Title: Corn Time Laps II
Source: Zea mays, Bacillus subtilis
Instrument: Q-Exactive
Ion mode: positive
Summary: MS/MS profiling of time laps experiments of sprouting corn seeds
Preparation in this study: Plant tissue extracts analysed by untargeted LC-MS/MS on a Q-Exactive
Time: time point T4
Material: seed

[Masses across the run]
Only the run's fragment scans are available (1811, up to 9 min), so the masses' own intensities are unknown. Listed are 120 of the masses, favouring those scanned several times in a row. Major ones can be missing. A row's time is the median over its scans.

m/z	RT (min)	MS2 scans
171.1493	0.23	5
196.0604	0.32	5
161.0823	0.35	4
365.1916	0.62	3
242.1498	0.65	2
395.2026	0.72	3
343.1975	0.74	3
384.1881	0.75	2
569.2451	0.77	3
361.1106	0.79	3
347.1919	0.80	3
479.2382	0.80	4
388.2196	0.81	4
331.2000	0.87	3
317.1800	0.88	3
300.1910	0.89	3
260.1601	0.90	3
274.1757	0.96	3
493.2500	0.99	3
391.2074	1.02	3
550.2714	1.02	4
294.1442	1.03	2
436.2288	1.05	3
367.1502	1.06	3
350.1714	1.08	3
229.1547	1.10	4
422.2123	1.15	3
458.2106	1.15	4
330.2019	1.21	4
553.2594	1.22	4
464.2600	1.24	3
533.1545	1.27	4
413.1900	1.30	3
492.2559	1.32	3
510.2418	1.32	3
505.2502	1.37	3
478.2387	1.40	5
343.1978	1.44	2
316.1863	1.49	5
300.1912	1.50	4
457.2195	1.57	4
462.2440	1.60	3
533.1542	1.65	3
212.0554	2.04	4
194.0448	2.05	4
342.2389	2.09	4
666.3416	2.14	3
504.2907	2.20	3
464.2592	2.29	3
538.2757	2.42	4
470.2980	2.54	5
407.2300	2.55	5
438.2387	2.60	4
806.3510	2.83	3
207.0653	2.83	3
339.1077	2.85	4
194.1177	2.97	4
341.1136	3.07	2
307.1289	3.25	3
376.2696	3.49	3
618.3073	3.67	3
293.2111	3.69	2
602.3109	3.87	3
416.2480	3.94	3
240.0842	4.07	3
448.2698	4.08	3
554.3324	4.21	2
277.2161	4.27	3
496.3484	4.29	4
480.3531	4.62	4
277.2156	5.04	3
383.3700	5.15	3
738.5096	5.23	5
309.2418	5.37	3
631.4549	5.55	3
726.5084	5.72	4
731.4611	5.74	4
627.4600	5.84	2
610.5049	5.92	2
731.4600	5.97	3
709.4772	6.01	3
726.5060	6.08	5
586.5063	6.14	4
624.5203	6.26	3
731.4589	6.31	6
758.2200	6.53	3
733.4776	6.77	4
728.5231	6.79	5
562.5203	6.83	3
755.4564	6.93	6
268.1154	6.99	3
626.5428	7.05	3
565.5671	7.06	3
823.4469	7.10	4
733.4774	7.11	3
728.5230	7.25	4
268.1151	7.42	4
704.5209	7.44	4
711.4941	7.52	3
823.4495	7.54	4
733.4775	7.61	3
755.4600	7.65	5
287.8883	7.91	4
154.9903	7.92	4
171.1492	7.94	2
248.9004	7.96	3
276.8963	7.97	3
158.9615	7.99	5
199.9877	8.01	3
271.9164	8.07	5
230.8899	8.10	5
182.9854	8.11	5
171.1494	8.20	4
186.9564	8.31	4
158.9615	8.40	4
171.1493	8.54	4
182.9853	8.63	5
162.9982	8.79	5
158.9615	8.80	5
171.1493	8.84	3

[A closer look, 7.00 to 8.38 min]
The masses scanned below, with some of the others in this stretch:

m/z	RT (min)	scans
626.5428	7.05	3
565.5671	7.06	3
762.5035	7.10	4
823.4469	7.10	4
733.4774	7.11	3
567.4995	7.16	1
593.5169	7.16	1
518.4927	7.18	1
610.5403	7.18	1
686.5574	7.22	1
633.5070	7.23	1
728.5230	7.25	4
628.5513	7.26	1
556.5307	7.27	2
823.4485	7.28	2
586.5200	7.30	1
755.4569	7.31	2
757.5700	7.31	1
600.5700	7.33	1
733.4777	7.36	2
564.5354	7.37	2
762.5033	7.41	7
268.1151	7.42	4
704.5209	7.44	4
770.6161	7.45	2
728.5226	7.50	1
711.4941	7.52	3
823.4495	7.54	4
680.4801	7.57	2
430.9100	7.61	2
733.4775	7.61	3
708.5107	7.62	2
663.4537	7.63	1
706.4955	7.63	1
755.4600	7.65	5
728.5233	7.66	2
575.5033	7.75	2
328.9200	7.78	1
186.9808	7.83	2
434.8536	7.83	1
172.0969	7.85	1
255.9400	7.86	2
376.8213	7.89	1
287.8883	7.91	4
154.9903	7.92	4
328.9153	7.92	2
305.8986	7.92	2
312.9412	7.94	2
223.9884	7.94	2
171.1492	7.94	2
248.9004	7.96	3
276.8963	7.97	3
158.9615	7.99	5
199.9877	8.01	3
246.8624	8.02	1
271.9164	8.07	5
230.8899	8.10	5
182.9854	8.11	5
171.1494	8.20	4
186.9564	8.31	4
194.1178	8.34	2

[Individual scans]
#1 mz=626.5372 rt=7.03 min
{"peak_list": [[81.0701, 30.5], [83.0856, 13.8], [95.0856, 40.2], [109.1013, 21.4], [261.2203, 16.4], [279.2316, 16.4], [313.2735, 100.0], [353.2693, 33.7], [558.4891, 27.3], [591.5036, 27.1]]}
Ion formula probably C37H72NO6+. A better scan would help confirm this. (p = 0.78).
Peaks: 558.4891 = C36H64NO3+ | 353.2693 = C21H37O4+ | 313.2735 = C19H37O3+ | 279.2316 = C18H31O2+ | 261.2203 = C18H29O+ | 109.1013 = C8H13+ | 95.0856 = C7H11+ | 83.0856 = C6H11+ | 81.0701 = C6H9+

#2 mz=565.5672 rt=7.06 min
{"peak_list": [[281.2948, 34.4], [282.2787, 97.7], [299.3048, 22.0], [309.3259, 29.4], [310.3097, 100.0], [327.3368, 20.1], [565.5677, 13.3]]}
[M+H]+ of C36H72N2O2; probably N-[2-(hexadecanoylamino)ethyl]octadecanamide, CCCCCCCCCCCCCCCCCC(=O)NCCNC(=O)CCCCCCCCCCCCCCC or a near isomer. (p = 0.73). Likely class: Fatty Acyls.
Peaks: 565.5677 = precursor | 327.3368 = C20H43N2O+ | 310.3097 = C20H40NO+ | 309.3259 = C20H41N2+ | 299.3048 = C18H39N2O+ | 282.2787 = C18H36NO+ | 281.2948 = C18H37N2+

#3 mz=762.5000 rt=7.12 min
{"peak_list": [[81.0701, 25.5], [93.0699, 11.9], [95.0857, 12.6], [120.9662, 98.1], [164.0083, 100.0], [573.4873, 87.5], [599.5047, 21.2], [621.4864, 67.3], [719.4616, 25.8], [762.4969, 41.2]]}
Ion C41H74NNaO8P+, likely [M+Na]+ of C41H74NO8P; structure open. (p = 0.89). Likely class: Glycerophospholipids.
Peaks: 762.4969 = precursor | 719.4616 = C39H69NaO8P+ (loss of C2H5N) | 164.0083 = C2H8NNaO4P+ | 95.0857 = C7H11+ | 93.0699 = C7H9+ | 81.0701 = C6H9+

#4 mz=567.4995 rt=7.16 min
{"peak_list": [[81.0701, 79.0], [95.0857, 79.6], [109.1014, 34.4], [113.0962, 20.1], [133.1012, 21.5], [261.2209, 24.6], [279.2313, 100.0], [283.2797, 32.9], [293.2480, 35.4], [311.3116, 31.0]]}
Ion formula probably C35H67O5+.
Peaks: 293.2480 = C19H33O2+ | 279.2313 = C18H31O2+ | 261.2209 = C18H29O+ | 133.1012 = C10H13+ | 113.0962 = C7H13O+ | 109.1014 = C8H13+ | 95.0857 = C7H11+ | 81.0701 = C6H9+

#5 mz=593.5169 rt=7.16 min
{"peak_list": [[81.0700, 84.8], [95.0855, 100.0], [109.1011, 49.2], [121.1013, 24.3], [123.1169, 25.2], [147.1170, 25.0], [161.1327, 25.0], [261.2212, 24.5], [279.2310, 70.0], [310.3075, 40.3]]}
Ion C37H69O5+, likely [M+H]+ of C37H68O5; structure open. (p = 0.84). Likely class: Fatty Acyls.
Peaks: 279.2310 = C18H31O2+ | 261.2212 = C18H29O+ | 161.1327 = C12H17+ | 147.1170 = C11H15+ | 123.1169 = C9H15+ | 121.1013 = C9H13+ | 109.1011 = C8H13+ | 95.0855 = C7H11+ | 81.0700 = C6H9+

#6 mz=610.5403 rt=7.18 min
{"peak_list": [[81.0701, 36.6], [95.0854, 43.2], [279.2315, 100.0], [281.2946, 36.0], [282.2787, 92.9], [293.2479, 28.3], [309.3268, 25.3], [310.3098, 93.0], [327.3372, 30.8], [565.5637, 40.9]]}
Elutes with scan 5, and together they fit one molecule, C37H68O5, as [M+H]+ there and [M+NH4]+ here. So this ion is probably C37H72NO5+.
Peaks: 310.3098 = C20H40NO+ | 293.2479 = C19H33O2+ | 282.2787 = C18H36NO+ | 279.2315 = C18H31O2+ | 95.0854 = C7H11+ | 81.0701 = C6H9+

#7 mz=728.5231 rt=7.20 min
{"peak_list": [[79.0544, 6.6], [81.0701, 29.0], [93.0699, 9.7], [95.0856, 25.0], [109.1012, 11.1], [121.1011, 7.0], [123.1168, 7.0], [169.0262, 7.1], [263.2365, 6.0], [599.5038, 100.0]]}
[M+NH4]+ of C40H71O8P; probably CCCCCC=CCC=CCCCCCCCC(=O)OCC(COP(=O)(O)OC)OC(=O)CCCCCCCC=CCC=CCCCCC or a near isomer. (p = 0.74). Likely class: Glycerophospholipids.
Peaks: 599.5038 = C39H67O4+ | 263.2365 = C18H31O+ | 169.0262 = C4H10O5P+ | 123.1168 = C9H15+ | 121.1011 = C9H13+ | 109.1012 = C8H13+ | 95.0856 = C7H11+ | 93.0699 = C7H9+ | 81.0701 = C6H9+ | 79.0544 = C6H7+

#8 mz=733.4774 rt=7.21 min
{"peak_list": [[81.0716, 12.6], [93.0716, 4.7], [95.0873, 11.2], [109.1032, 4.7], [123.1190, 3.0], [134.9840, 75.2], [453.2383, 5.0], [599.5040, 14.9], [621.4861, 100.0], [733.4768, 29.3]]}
Ion formula probably C40H71NaO8P+.

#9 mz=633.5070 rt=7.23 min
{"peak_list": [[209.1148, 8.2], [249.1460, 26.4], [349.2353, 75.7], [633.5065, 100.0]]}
Formula candidates: C37H70NaO6+ 0.12.

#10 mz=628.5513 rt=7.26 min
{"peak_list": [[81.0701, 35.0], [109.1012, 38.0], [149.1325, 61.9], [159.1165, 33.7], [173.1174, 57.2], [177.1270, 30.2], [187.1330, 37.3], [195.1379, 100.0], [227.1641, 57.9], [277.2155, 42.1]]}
Formula candidates: C37H74NO6+ 0.89. If right, neutral C37H70O6, [M+NH4]+. Under C37H74NO6+: fragments: 277.2155 C18H29O2+, 227.1641 C13H23O3+, 195.1379 C12H19O2+, 187.1330 C10H19O3+, 177.1270 C12H17O+, 173.1174 C9H17O3+, 159.1165 C12H15+, 149.1325 C11H17+, 109.1012 C8H13+, 81.0701 C6H9+.

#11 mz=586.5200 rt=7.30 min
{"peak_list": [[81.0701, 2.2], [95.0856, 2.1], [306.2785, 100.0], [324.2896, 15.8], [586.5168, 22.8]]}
A weak lead: Cer 36:2;O2, C36H69NO3, [M+Na]+. Another ion of the same compound would help confirm this. (p = 0.57).
Peaks: 586.5168 = precursor | 324.2896 = C20H38NO2+

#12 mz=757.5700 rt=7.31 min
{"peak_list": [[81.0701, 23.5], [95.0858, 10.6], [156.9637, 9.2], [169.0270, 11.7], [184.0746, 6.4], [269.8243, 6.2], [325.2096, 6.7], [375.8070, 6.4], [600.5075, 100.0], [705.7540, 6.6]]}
By mass alone: 95.0858 C7H11+, 81.0701 C6H9+.

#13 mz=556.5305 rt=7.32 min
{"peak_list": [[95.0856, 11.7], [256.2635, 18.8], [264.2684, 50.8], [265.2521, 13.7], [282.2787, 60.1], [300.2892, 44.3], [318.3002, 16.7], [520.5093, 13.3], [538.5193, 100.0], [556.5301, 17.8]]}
Likely the lipid Cer 34:0;O3 (C34H69NO4, [M+H]+). (p = 0.73).
Peaks: 556.5301 = precursor | 538.5193 = C34H68NO3+ (loss of H2O) | 520.5093 = C34H66NO2+ (loss of 2 H2O) | 318.3002 = C18H40NO3+ | 300.2892 = C18H38NO2+ | 282.2787 = C18H36NO+ | 265.2521 = C18H33O+ | 264.2684 = C18H34N+ | 256.2635 = C16H34NO+ | 95.0856 = C7H11+

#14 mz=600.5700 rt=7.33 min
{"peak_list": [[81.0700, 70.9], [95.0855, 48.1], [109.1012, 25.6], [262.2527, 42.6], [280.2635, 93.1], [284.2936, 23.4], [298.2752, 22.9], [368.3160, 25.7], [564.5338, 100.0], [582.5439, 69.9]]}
By mass alone: 109.1012 C8H13+, 95.0855 C7H11+, 81.0700 C6H9+.

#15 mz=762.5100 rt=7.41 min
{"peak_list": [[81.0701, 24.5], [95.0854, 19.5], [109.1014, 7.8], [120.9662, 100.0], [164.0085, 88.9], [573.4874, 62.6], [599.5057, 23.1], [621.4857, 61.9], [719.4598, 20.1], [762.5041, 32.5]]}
Ion formula C41H74NNaO8P+; adduct and structure open. (p = 0.94). Likely class: Glycerophospholipids.
Peaks: 762.5041 = precursor | 719.4598 = C39H69NaO8P+ (loss of C2H5N) | 599.5057 = C39H67O4+ | 164.0085 = C2H8NNaO4P+ | 109.1014 = C8H13+ | 95.0854 = C7H11+ | 81.0701 = C6H9+

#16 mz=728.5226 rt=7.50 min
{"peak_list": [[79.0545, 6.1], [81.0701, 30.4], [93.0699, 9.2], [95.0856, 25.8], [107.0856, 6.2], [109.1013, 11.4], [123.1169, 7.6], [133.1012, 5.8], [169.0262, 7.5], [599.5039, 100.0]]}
[M+NH4]+ of C40H71O8P; probably CCCCCC=CCC=CCCCCCCCC(=O)OCC(COP(=O)(O)OC)OC(=O)CCCCCCCC=CCC=CCCCCC or a near isomer. (p = 0.74). Likely class: Glycerophospholipids.
Peaks: 599.5039 = C39H67O4+ | 169.0262 = C4H10O5P+ | 133.1012 = C10H13+ | 123.1169 = C9H15+ | 109.1013 = C8H13+ | 107.0856 = C8H11+ | 95.0856 = C7H11+ | 93.0699 = C7H9+ | 81.0701 = C6H9+ | 79.0545 = C6H7+

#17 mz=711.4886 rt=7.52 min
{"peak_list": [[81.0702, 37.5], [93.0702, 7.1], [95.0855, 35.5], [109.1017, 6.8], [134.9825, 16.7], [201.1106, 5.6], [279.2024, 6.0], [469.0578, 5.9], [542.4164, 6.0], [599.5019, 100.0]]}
Appears at about the same time as scan 16, and the two masses fit one molecule, C40H71O8P, as [M+NH4]+ there and [M+H]+ here. Going by this scan only: Ion C38H73NaO8P+, likely [M+Na]+ of C38H73O8P; structure open. (p = 0.91).
Chance of each structure for C38H73O8P [M+Na]+: CCCCCCCCC=CCCCCCCCC(=O)OC(COC(=O)CCCCCCCCCCCCCCC)COP(=O)(O)OC (22%) | CCCCCCCCC=CCCCCCCCCCC(=O)OC(COC(=O)CCCCCCCCCCCCC)COP(=O)(O)OC (6%) | CCCCCCCCCC=CCCCCCCCC(=O)OC(COC(=O)CCCCCCCCCCCCCC)COP(=O)(O)OC (6%) | CCCCCCCCC=CCCCCCCCCCCCC(=O)OC(COC(=O)CCCCCCCCCCC)COP(=O)(O)OC (5%) | CCCCCCC=CCCCCCCCC(=O)OC(COC(=O)CCCCCCCCCCCCCCCCC)COP(=O)(O)OC (4%) | none of these (57%)
Peaks: 599.5019 = C37H68NaO4+ | 201.1106 = C8H18NaO4+ | 134.9825 = CH5NaO4P+ | 109.1017 = C8H13+ | 95.0855 = C7H11+ | 93.0702 = C7H9+ | 81.0702 = C6H9+

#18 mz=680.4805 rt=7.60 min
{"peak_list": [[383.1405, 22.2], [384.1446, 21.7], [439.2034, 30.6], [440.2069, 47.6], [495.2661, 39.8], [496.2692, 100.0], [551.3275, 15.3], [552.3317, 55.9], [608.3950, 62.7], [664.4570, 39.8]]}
Ion formula probably C42H67NO4P+.

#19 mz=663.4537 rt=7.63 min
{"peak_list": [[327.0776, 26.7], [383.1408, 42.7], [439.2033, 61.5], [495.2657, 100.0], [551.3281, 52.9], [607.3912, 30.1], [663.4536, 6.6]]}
C42H63O4P, seen as [M+H]+. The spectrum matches Tris(2,4-di-tert-butylphenyl)phosphate, CC(C)(C)c1ccc(OP(=O)(Oc2ccc(C(C)(C)C)cc2C(C)(C)C)Oc2ccc(C(C)(C)C)cc2C(C)(C)C)c(C(C)(C)C)c1 (MSI level 2).
Peaks: 663.4536 = precursor | 607.3912 = C38H56O4P+ (loss of C4H8) | 551.3281 = C34H48O4P+ | 495.2657 = C30H40O4P+ | 439.2033 = C26H32O4P+ | 383.1408 = C22H24O4P+

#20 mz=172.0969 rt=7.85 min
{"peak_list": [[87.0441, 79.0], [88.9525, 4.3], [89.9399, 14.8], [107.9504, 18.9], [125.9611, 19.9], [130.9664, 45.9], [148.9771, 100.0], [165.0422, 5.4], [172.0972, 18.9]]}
Ion formula C8H14NO3+; adduct and structure open. A better scan would help confirm this. Much of the strong signal is not assigned to this ion.

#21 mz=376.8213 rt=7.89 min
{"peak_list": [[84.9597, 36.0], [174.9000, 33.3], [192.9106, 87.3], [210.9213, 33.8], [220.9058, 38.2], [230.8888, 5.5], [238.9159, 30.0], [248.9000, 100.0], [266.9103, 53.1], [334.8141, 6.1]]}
Reads as inorganic or metal-containing ion. (p = 0.80)

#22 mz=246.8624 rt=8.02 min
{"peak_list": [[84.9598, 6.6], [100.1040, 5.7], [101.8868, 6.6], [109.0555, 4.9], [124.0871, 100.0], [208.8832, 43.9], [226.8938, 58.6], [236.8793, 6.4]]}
Reads as inorganic or metal-containing ion. (p = 0.80)

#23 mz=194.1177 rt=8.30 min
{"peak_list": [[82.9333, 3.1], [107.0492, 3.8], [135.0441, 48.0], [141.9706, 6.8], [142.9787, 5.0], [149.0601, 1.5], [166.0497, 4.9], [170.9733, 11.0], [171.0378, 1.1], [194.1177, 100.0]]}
Ion formula C11H16NO2+; adduct and structure open. A better scan would help confirm this. (p = 0.97).
Peaks: 194.1177 = precursor | 135.0441 = C8H7O2+ (loss of C3H9N) | 107.0492 = C7H7O+ (loss of C4H9NO)

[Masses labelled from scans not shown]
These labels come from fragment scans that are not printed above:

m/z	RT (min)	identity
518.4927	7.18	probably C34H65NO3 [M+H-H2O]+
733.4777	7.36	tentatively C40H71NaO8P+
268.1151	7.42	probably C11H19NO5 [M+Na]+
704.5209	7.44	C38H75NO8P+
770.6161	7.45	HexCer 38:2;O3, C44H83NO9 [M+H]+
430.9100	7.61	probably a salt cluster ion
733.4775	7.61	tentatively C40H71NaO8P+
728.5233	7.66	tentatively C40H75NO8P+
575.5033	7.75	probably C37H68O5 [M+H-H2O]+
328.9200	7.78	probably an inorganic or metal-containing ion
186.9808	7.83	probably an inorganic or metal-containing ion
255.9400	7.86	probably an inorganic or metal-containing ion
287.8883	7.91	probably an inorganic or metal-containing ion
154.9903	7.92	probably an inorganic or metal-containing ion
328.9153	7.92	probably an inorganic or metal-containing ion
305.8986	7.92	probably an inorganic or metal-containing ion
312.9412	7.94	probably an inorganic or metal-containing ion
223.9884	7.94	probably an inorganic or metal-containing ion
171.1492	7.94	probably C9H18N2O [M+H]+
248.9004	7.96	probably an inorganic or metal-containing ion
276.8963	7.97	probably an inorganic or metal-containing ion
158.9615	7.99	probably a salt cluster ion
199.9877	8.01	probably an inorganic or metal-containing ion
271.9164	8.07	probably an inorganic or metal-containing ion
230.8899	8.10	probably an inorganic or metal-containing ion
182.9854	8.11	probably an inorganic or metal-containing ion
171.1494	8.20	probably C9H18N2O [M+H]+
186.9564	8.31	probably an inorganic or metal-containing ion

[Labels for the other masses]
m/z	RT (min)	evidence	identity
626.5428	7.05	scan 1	tentatively C37H72NO6+
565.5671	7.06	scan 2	likely N-[2-(hexadecanoylamino)ethyl]octadecanamide or an isomer, C36H72N2O2 [M+H]+, usually a lab contaminant
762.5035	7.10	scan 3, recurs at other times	probably C41H74NO8P [M+Na]+ (perhaps background, or a peak's tail)
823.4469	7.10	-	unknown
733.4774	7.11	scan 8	tentatively C40H71NaO8P+
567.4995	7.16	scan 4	tentatively C35H67O5+
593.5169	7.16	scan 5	probably C37H68O5 [M+H]+
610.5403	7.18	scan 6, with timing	probably [M+NH4]+ of the molecule that gives 593.5169 (C37H68O5)
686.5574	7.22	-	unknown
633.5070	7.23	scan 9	unknown
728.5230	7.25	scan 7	likely CCCCCC=CCC=CCCCCCCCC(=O)OCC(COP(=O)(O)OC)OC(=O)CCCCCCCC=CCC=CCCCCC or an isomer, C40H71O8P [M+NH4]+
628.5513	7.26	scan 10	unknown
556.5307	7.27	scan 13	likely Cer 34:0;O3, C34H69NO4 [M+H]+
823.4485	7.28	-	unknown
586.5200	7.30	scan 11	tentatively Cer 36:2;O2, C36H69NO3 [M+Na]+
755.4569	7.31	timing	probably [M+2Na-H]+ of the molecule that gives 728.5230 (C40H71O8P)
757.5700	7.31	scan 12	unknown
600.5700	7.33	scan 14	unknown
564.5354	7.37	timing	probably [M+H]+ of the molecule that gives 586.5200 (tentatively Cer 36:2;O2)
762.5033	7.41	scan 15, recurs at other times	C41H74NNaO8P+ (perhaps background, or a peak's tail)
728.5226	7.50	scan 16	likely CCCCCC=CCC=CCCCCCCCC(=O)OCC(COP(=O)(O)OC)OC(=O)CCCCCCCC=CCC=CCCCCC or an isomer, C40H71O8P [M+NH4]+
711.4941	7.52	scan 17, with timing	probably C38H73O8P [M+Na]+, though it may just be [M+H]+ of the molecule that gives 728.5226 (C40H71O8P)
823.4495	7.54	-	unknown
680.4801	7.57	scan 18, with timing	probably [M+NH4]+ of the molecule that gives 663.4537 (putatively Tris(2,4-di-tert-butylphenyl)phosphate), usually a lab contaminant
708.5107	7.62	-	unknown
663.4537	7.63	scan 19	putatively Tris(2,4-di-tert-butylphenyl)phosphate, C42H63O4P [M+H]+, usually a lab contaminant
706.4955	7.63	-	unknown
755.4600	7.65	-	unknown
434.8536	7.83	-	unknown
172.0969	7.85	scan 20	probably C8H14NO3+ (the spectrum may be mixed)
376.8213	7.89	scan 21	probably an inorganic or metal-containing ion
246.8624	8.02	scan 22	probably an inorganic or metal-containing ion
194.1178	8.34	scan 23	probably C11H16NO2+

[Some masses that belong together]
- At 7.16 min, 2 masses probably come from one molecule, C37H68O5: 593.5169 [M+H]+ and 610.5403 [M+NH4]+.
- At 7.25 min, 2 masses probably come from one molecule, likely CCCCCC=CCC=CCCCCCCCC(=O)OCC(COP(=O)(O)OC)OC(=O)CCCCCCCC=CCC=CCCCCC or an isomer (C40H71O8P): 728.5230 [M+NH4]+ and 755.4569 [M+2Na-H]+.
- At 7.30 min, 2 masses probably come from one molecule, tentatively Cer 36:2;O2 (C36H69NO3): 586.5200 [M+Na]+ and 564.5354 [M+H]+.
- At 7.63 min, 2 masses probably come from one molecule, putatively Tris(2,4-di-tert-butylphenyl)phosphate (C42H63O4P), usually a lab contaminant: 663.4537 [M+H]+ and 680.4801 [M+NH4]+.